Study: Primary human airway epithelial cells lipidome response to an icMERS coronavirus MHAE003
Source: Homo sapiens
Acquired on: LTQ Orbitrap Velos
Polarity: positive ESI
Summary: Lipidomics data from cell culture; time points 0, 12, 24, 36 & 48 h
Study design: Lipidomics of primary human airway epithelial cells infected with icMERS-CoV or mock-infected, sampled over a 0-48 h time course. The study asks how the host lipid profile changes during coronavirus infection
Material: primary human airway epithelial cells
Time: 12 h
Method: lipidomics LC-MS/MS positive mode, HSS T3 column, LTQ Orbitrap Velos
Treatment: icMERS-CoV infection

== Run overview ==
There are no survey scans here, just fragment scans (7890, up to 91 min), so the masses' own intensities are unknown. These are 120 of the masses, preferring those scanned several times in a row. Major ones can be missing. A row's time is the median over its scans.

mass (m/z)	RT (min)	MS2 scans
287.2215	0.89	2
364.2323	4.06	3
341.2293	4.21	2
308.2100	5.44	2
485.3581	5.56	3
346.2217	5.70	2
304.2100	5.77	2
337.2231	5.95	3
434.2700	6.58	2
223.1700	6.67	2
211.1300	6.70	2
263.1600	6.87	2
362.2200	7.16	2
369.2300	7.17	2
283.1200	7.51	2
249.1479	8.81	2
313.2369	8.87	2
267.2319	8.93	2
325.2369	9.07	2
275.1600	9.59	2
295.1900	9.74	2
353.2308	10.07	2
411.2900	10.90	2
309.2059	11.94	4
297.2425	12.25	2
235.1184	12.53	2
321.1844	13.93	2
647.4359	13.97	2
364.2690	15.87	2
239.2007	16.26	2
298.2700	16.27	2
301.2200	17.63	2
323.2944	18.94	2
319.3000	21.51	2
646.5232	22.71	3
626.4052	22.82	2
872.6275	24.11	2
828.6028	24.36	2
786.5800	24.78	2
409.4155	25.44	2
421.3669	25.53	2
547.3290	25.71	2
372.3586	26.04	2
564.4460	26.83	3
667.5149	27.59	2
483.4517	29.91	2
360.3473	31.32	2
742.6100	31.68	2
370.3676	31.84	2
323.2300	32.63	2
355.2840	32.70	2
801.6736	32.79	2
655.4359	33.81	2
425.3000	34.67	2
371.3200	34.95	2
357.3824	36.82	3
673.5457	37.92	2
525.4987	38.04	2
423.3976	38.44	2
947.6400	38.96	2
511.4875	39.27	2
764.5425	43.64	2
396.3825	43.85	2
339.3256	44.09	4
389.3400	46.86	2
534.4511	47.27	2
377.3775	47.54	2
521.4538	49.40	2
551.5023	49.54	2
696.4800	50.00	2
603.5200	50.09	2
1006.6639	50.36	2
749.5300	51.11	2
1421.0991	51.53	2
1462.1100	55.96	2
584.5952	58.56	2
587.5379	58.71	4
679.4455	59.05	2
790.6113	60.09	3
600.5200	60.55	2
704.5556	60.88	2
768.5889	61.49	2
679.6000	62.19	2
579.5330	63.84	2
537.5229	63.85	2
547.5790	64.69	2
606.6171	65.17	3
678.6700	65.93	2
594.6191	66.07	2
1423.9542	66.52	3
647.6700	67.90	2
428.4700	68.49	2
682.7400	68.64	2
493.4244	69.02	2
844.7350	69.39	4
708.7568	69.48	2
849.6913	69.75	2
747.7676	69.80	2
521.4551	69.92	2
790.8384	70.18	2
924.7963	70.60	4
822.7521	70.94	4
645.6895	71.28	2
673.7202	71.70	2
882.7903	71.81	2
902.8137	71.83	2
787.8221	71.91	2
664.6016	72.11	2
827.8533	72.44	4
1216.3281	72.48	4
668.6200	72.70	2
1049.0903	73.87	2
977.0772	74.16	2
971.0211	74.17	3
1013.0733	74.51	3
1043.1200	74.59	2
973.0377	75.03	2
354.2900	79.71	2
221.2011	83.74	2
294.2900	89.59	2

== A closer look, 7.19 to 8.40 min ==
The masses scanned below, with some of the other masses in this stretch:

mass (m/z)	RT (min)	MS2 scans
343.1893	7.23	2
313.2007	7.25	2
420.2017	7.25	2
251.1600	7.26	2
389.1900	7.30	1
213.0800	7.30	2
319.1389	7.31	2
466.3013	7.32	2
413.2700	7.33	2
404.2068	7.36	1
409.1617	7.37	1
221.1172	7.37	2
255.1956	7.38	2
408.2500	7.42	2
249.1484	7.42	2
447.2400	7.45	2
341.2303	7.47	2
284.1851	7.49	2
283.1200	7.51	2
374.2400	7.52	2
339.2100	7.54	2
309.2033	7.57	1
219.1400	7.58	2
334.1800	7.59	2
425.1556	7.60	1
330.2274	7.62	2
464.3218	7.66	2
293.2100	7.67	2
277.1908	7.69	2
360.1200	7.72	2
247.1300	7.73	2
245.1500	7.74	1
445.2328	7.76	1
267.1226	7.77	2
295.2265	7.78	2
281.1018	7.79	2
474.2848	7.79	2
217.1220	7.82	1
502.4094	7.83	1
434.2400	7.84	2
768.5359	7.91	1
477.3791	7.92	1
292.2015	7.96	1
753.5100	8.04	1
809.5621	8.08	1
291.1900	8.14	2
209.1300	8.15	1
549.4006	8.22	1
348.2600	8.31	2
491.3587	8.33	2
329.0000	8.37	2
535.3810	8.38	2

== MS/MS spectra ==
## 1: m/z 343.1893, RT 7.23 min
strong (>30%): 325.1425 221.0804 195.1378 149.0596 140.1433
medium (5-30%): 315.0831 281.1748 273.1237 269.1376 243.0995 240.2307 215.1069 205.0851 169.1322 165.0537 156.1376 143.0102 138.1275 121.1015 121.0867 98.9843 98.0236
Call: Best ion formula, uncertain: C14H32O7P+. This scan alone may not settle the call.

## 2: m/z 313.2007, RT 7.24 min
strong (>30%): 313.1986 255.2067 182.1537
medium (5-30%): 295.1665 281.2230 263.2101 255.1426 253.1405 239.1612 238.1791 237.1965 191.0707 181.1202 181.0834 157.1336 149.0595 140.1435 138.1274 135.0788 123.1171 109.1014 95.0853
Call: Best ion formula, uncertain: C17H29O5+. This scan alone may not settle the call.

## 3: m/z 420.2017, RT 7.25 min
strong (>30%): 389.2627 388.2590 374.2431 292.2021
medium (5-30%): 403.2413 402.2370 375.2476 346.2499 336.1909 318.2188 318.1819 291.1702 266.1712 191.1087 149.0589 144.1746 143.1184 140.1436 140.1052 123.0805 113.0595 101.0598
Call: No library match. No formula scored well. Fragments with one fitting formula: 144.1746 C9H22N+, 143.1184 C7H15N2O+, 140.1436 C9H18N+, 123.0805 C8H11O+, 101.0598 C5H9O2+.

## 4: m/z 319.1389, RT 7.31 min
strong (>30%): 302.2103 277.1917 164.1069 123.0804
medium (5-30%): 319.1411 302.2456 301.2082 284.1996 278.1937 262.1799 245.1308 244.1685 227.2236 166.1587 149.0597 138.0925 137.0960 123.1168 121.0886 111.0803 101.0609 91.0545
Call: Best ion formula, uncertain: C14H23O8+. Another ion of the same compound would help confirm this.

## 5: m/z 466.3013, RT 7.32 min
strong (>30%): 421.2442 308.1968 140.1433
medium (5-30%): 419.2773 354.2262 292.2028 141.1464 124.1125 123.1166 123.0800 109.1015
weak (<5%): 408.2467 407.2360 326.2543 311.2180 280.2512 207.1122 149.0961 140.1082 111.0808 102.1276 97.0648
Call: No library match. No formula scored well. Losses from the precursor: C2H7N to 421.2442. Fragments with one fitting formula: 140.1433 C9H18N+, 124.1125 C8H14N+, 123.1166 C9H15+, 109.1015 C8H13+.

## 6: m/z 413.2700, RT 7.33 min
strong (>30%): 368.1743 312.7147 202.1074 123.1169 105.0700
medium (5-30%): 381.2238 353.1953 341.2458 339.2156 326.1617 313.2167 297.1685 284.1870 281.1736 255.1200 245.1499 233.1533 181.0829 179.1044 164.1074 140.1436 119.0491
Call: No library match. No formula scored well. Fragments with one fitting formula: 164.1074 C10H14NO+, 140.1436 C9H18N+, 123.1169 C9H15+, 105.0700 C8H9+.

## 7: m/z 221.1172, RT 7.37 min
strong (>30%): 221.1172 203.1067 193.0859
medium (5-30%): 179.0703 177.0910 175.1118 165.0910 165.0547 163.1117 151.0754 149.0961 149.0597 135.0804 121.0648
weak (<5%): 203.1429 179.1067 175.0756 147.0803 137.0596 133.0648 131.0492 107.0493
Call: Ion formula C13H17O3+; adduct and structure open.
Fragment ions: m/z 121.0648 C8H9O+; m/z 135.0804 C9H11O+ (loss of C4H6O2); m/z 137.0596 C8H9O2+ (loss of C5H8O); m/z 147.0803 C10H11O+ (loss of C3H6O2); m/z 149.0597 C9H9O2+ (loss of C4H8O); m/z 149.0961 C10H13O+ (loss of C3H4O2); m/z 151.0754 C9H11O2+ (loss of C4H6O); m/z 163.1117 C11H15O+ (loss of C2H2O2); m/z 165.0547 C9H9O3+ (loss of C4H8); m/z 165.0910 C10H13O2+ (loss of C3H4O); m/z 175.1118 C12H15O+ (loss of CH2O2); m/z 177.0910 C11H13O2+ (loss of C2H4O); m/z 179.0703 C10H11O3+ (loss of C3H6); m/z 179.1067 C11H15O2+ (loss of C2H2O); m/z 193.0859 C11H13O3+ (loss of C2H4); m/z 203.1067 C13H15O2+ (loss of H2O); m/z 221.1172 C13H17O3+ precursor

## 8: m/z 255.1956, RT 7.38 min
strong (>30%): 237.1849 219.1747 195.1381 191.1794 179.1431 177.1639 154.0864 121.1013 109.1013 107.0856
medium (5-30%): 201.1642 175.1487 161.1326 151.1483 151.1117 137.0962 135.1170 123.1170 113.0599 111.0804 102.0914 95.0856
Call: C15H27O3+; most likely C15H26O3 as [M+H]+. No structure assigned.
Fragment ions: m/z 95.0856 C7H11+; m/z 107.0856 C8H11+; m/z 109.1013 C8H13+; m/z 111.0804 C7H11O+; m/z 113.0599 C6H9O2+; m/z 121.1013 C9H13+; m/z 123.1170 C9H15+; m/z 135.1170 C10H15+; m/z 137.0962 C9H13O+; m/z 151.1117 C10H15O+; m/z 151.1483 C11H19+; m/z 161.1326 C12H17+; m/z 175.1487 C13H19+; m/z 177.1639 C13H21+ (loss of C2H6O3); m/z 179.1431 C12H19O+ (loss of C3H8O2); m/z 191.1794 C14H23+ (loss of CH2O2 + H2O); m/z 195.1381 C12H19O2+ (loss of C3H8O); m/z 201.1642 C15H21+ (loss of 3 H2O); m/z 219.1747 C15H23O+ (loss of 2 H2O); m/z 237.1849 C15H25O2+ (loss of H2O)

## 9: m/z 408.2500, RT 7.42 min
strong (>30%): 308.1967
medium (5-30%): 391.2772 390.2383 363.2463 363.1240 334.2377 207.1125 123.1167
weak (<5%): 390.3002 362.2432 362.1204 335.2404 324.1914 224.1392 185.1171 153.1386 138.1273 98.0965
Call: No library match. Candidate ion formulas, none certain: C21H34N3O5+, score 0.53. The first would be C21H33N3O5 as [M+H]+. Under C21H34N3O5+: fragment formulas: 390.2383 C21H32N3O4+, 362.2432 C20H32N3O3+, 334.2377 C20H32NO3+, 308.1967 C16H26N3O3+, 207.1125 C11H15N2O2+, 123.1167 C9H15+.

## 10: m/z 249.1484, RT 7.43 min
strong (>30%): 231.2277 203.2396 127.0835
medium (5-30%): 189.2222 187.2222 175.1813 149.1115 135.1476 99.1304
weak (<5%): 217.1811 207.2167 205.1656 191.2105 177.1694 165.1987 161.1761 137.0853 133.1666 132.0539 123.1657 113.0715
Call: Ion formula C15H21O3+; adduct and structure open. This scan alone may not settle the call. Much of the strong signal is not assigned to this ion.

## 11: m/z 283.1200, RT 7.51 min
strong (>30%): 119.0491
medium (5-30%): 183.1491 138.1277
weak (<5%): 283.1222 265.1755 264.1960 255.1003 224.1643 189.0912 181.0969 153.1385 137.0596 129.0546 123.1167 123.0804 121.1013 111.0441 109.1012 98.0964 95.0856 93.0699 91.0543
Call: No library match. Candidate ion formulas, none certain: C14H20ClN2O2+, score 0.29. Fragments with one fitting formula: 138.1277 C9H16N+.

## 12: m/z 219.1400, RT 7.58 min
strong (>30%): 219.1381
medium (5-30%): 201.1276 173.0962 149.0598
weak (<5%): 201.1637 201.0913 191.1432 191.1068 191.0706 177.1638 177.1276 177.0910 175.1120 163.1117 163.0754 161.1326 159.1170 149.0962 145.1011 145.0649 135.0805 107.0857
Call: C14H19O2+; most likely C14H18O2 as [M+H]+. No structure assigned.
Fragment ions: m/z 107.0857 C8H11+; m/z 135.0805 C9H11O+ (loss of C5H8O); m/z 145.0649 C10H9O+ (loss of C4H10O); m/z 145.1011 C11H13+ (loss of C3H6O2); m/z 149.0598 C9H9O2+ (loss of C5H10); m/z 149.0962 C10H13O+ (loss of C4H6O); m/z 159.1170 C12H15+ (loss of C2H4O2); m/z 161.1326 C12H17+ (loss of C2H2O2); m/z 163.0754 C10H11O2+ (loss of C4H8); m/z 163.1117 C11H15O+ (loss of C3H4O); m/z 173.0962 C12H13O+ (loss of C2H6O); m/z 175.1120 C12H15O+ (loss of C2H4O); m/z 177.0910 C11H13O2+ (loss of C3H6); m/z 177.1276 C12H17O+ (loss of C2H2O); m/z 191.1068 C12H15O2+ (loss of C2H4); m/z 191.1432 C13H19O+ (loss of CO); m/z 201.1276 C14H17O+ (loss of H2O); m/z 219.1381 C14H19O2+ precursor

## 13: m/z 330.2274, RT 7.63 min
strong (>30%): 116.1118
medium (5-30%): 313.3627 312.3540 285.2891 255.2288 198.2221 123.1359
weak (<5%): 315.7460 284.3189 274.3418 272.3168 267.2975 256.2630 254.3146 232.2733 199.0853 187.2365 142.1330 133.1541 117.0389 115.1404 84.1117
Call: Ion formula C17H32NO5+; adduct and structure open. This scan alone may not settle the call. Much of the strong signal is not assigned to this ion.

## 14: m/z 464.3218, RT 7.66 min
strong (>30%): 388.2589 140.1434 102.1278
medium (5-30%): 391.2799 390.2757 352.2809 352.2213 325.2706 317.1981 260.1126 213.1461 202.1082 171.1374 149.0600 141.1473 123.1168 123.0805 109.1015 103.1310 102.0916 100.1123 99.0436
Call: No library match. No formula scored well. Fragments with one fitting formula: 140.1434 C9H18N+, 123.1168 C9H15+, 123.0805 C8H11O+, 109.1015 C8H13+, 102.1278 C6H16N+, 102.0916 C5H12NO+, 100.1123 C6H14N+.

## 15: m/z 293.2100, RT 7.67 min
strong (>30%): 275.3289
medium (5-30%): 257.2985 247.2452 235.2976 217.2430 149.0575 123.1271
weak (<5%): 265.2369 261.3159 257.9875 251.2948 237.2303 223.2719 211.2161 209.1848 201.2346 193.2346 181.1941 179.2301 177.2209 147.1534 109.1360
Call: Ion formula C18H29O3+; adduct and structure open. This scan alone may not settle the call. Much of the strong signal is not assigned to this ion.

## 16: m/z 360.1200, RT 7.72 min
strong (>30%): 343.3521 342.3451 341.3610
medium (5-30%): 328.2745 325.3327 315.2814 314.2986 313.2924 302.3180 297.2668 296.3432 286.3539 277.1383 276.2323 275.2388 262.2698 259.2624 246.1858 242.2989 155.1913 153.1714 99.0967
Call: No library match. No formula scored well.

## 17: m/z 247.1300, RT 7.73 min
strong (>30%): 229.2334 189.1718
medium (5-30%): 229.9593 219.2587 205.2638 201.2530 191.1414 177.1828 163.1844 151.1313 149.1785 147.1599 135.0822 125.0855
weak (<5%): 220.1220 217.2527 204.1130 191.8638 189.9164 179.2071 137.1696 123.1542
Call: Ion formula C13H20NaO3+; adduct and structure open. Another ion of the same compound would help confirm this. Much of the strong signal is not assigned to this ion.

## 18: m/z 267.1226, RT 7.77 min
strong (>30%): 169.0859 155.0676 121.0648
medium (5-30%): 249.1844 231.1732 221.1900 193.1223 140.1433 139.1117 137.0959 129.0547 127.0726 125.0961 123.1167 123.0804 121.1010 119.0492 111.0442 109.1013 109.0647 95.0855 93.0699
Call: Ion formula C14H19O5+; adduct and structure open.
Fragment ions: m/z 93.0699 C7H9+; m/z 95.0855 C7H11+; m/z 109.0647 C7H9O+; m/z 109.1013 C8H13+; m/z 111.0442 C6H7O2+; m/z 119.0492 C8H7O+; m/z 121.0648 C8H9O+; m/z 121.1010 C9H13+; m/z 123.0804 C8H11O+; m/z 123.1167 C9H15+; m/z 125.0961 C8H13O+; m/z 129.0547 C6H9O3+; m/z 137.0959 C9H13O+; m/z 139.1117 C9H15O+; m/z 169.0859 C9H13O3+ (loss of C5H6O2); m/z 193.1223 C12H17O2+ (loss of C2H2O3)

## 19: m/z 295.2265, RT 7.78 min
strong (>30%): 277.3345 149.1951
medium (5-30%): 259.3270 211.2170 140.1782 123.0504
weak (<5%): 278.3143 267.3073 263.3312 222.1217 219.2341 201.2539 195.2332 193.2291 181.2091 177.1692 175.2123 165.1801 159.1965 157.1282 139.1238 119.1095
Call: Ion formula C18H31O3+; adduct and structure open. This scan alone may not settle the call. Much of the strong signal is not assigned to this ion.

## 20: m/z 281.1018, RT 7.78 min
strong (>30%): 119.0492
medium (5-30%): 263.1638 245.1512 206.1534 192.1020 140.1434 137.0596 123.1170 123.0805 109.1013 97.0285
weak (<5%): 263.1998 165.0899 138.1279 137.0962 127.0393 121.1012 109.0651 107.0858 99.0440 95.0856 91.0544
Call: Ion formula C14H17O6+; adduct and structure open.
Fragment ions: m/z 97.0285 C5H5O2+; m/z 109.1013 C8H13+; m/z 119.0492 C8H7O+; m/z 121.1012 C9H13+; m/z 123.0805 C8H11O+; m/z 137.0596 C8H9O2+

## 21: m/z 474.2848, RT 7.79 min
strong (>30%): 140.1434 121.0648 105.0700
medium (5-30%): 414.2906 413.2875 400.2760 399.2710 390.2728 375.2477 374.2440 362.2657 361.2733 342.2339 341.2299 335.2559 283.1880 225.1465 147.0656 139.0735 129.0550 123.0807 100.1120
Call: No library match. No formula scored well. Fragments with one fitting formula: 140.1434 C9H18N+, 129.0550 C6H9O3+, 123.0807 C8H11O+, 121.0648 C8H9O+, 105.0700 C8H9+, 100.1120 C6H14N+.

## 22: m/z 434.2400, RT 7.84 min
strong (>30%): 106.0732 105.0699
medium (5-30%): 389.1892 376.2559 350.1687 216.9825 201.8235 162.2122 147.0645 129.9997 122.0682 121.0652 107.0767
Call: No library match. Candidate ion formulas, none certain: C19H37N3O6P+, score 0.12. Fragments with one fitting formula: 121.0652 C8H9O+, 105.0699 C8H9+.

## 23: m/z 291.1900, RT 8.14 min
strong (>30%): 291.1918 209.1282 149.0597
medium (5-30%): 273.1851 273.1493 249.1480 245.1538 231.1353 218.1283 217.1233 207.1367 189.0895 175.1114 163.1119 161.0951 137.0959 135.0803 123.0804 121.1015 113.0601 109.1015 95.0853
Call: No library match. No formula scored well. Fragments with one fitting formula: 121.1015 C9H13+, 113.0601 C6H9O2+, 109.1015 C8H13+, 95.0853 C7H11+.

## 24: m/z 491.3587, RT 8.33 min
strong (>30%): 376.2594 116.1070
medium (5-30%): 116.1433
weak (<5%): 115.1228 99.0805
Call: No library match. Candidate ion formulas, none certain: C27H47N4O4+, score 0.26. Fragments with one fitting formula: 116.1433 C7H18N+, 116.1070 C6H14NO+.

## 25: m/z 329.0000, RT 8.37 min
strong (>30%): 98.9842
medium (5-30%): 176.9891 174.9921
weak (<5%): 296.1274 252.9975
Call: C10H14KN2O4S2+; most likely C10H14N2O4S2 as [M+K]+. No structure assigned. Class: Benzene and substituted derivatives.
Fragment ions: m/z 98.9842 C2H4KO2+; m/z 176.9891 C6H6KN2S+

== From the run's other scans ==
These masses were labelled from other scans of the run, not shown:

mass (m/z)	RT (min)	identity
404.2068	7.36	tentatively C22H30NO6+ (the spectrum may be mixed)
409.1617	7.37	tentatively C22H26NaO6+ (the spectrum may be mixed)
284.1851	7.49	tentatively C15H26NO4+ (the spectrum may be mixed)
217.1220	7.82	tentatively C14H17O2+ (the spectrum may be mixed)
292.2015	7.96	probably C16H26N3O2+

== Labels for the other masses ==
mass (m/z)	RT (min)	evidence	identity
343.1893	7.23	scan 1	tentatively C14H32O7P+
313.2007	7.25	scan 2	tentatively C17H29O5+
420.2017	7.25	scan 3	not assigned
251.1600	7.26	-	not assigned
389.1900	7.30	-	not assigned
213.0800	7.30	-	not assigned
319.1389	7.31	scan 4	tentatively C14H23O8+
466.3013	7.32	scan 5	not assigned
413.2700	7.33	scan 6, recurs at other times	not assigned (perhaps background, or a peak's tail)
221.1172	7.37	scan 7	C13H17O3+
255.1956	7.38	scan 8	probably C15H26O3 [M+H]+
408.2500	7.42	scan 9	not assigned
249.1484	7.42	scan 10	probably C15H21O3+ (the spectrum may be mixed)
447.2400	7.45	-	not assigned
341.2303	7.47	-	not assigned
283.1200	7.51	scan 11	not assigned
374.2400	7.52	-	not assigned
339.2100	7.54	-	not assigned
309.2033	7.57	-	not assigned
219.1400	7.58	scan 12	probably C14H18O2 [M+H]+
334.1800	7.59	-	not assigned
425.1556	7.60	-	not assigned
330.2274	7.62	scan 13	probably C17H32NO5+ (the spectrum may be mixed)
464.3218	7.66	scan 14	not assigned
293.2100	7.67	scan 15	probably C18H29O3+ (the spectrum may be mixed)
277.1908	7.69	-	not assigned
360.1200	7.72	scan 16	not assigned
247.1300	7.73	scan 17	probably C13H20NaO3+ (the spectrum may be mixed)
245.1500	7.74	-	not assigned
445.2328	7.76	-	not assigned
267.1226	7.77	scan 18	C14H19O5+
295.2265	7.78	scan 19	probably C18H31O3+ (the spectrum may be mixed)
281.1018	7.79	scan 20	C14H17O6+
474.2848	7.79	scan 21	not assigned
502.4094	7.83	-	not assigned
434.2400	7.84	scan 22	not assigned
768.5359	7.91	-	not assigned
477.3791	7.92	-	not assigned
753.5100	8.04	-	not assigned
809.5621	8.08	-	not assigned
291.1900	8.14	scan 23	not assigned
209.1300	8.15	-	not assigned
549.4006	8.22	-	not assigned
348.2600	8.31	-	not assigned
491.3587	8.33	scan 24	not assigned
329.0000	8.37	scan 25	probably C10H14N2O4S2 [M+K]+
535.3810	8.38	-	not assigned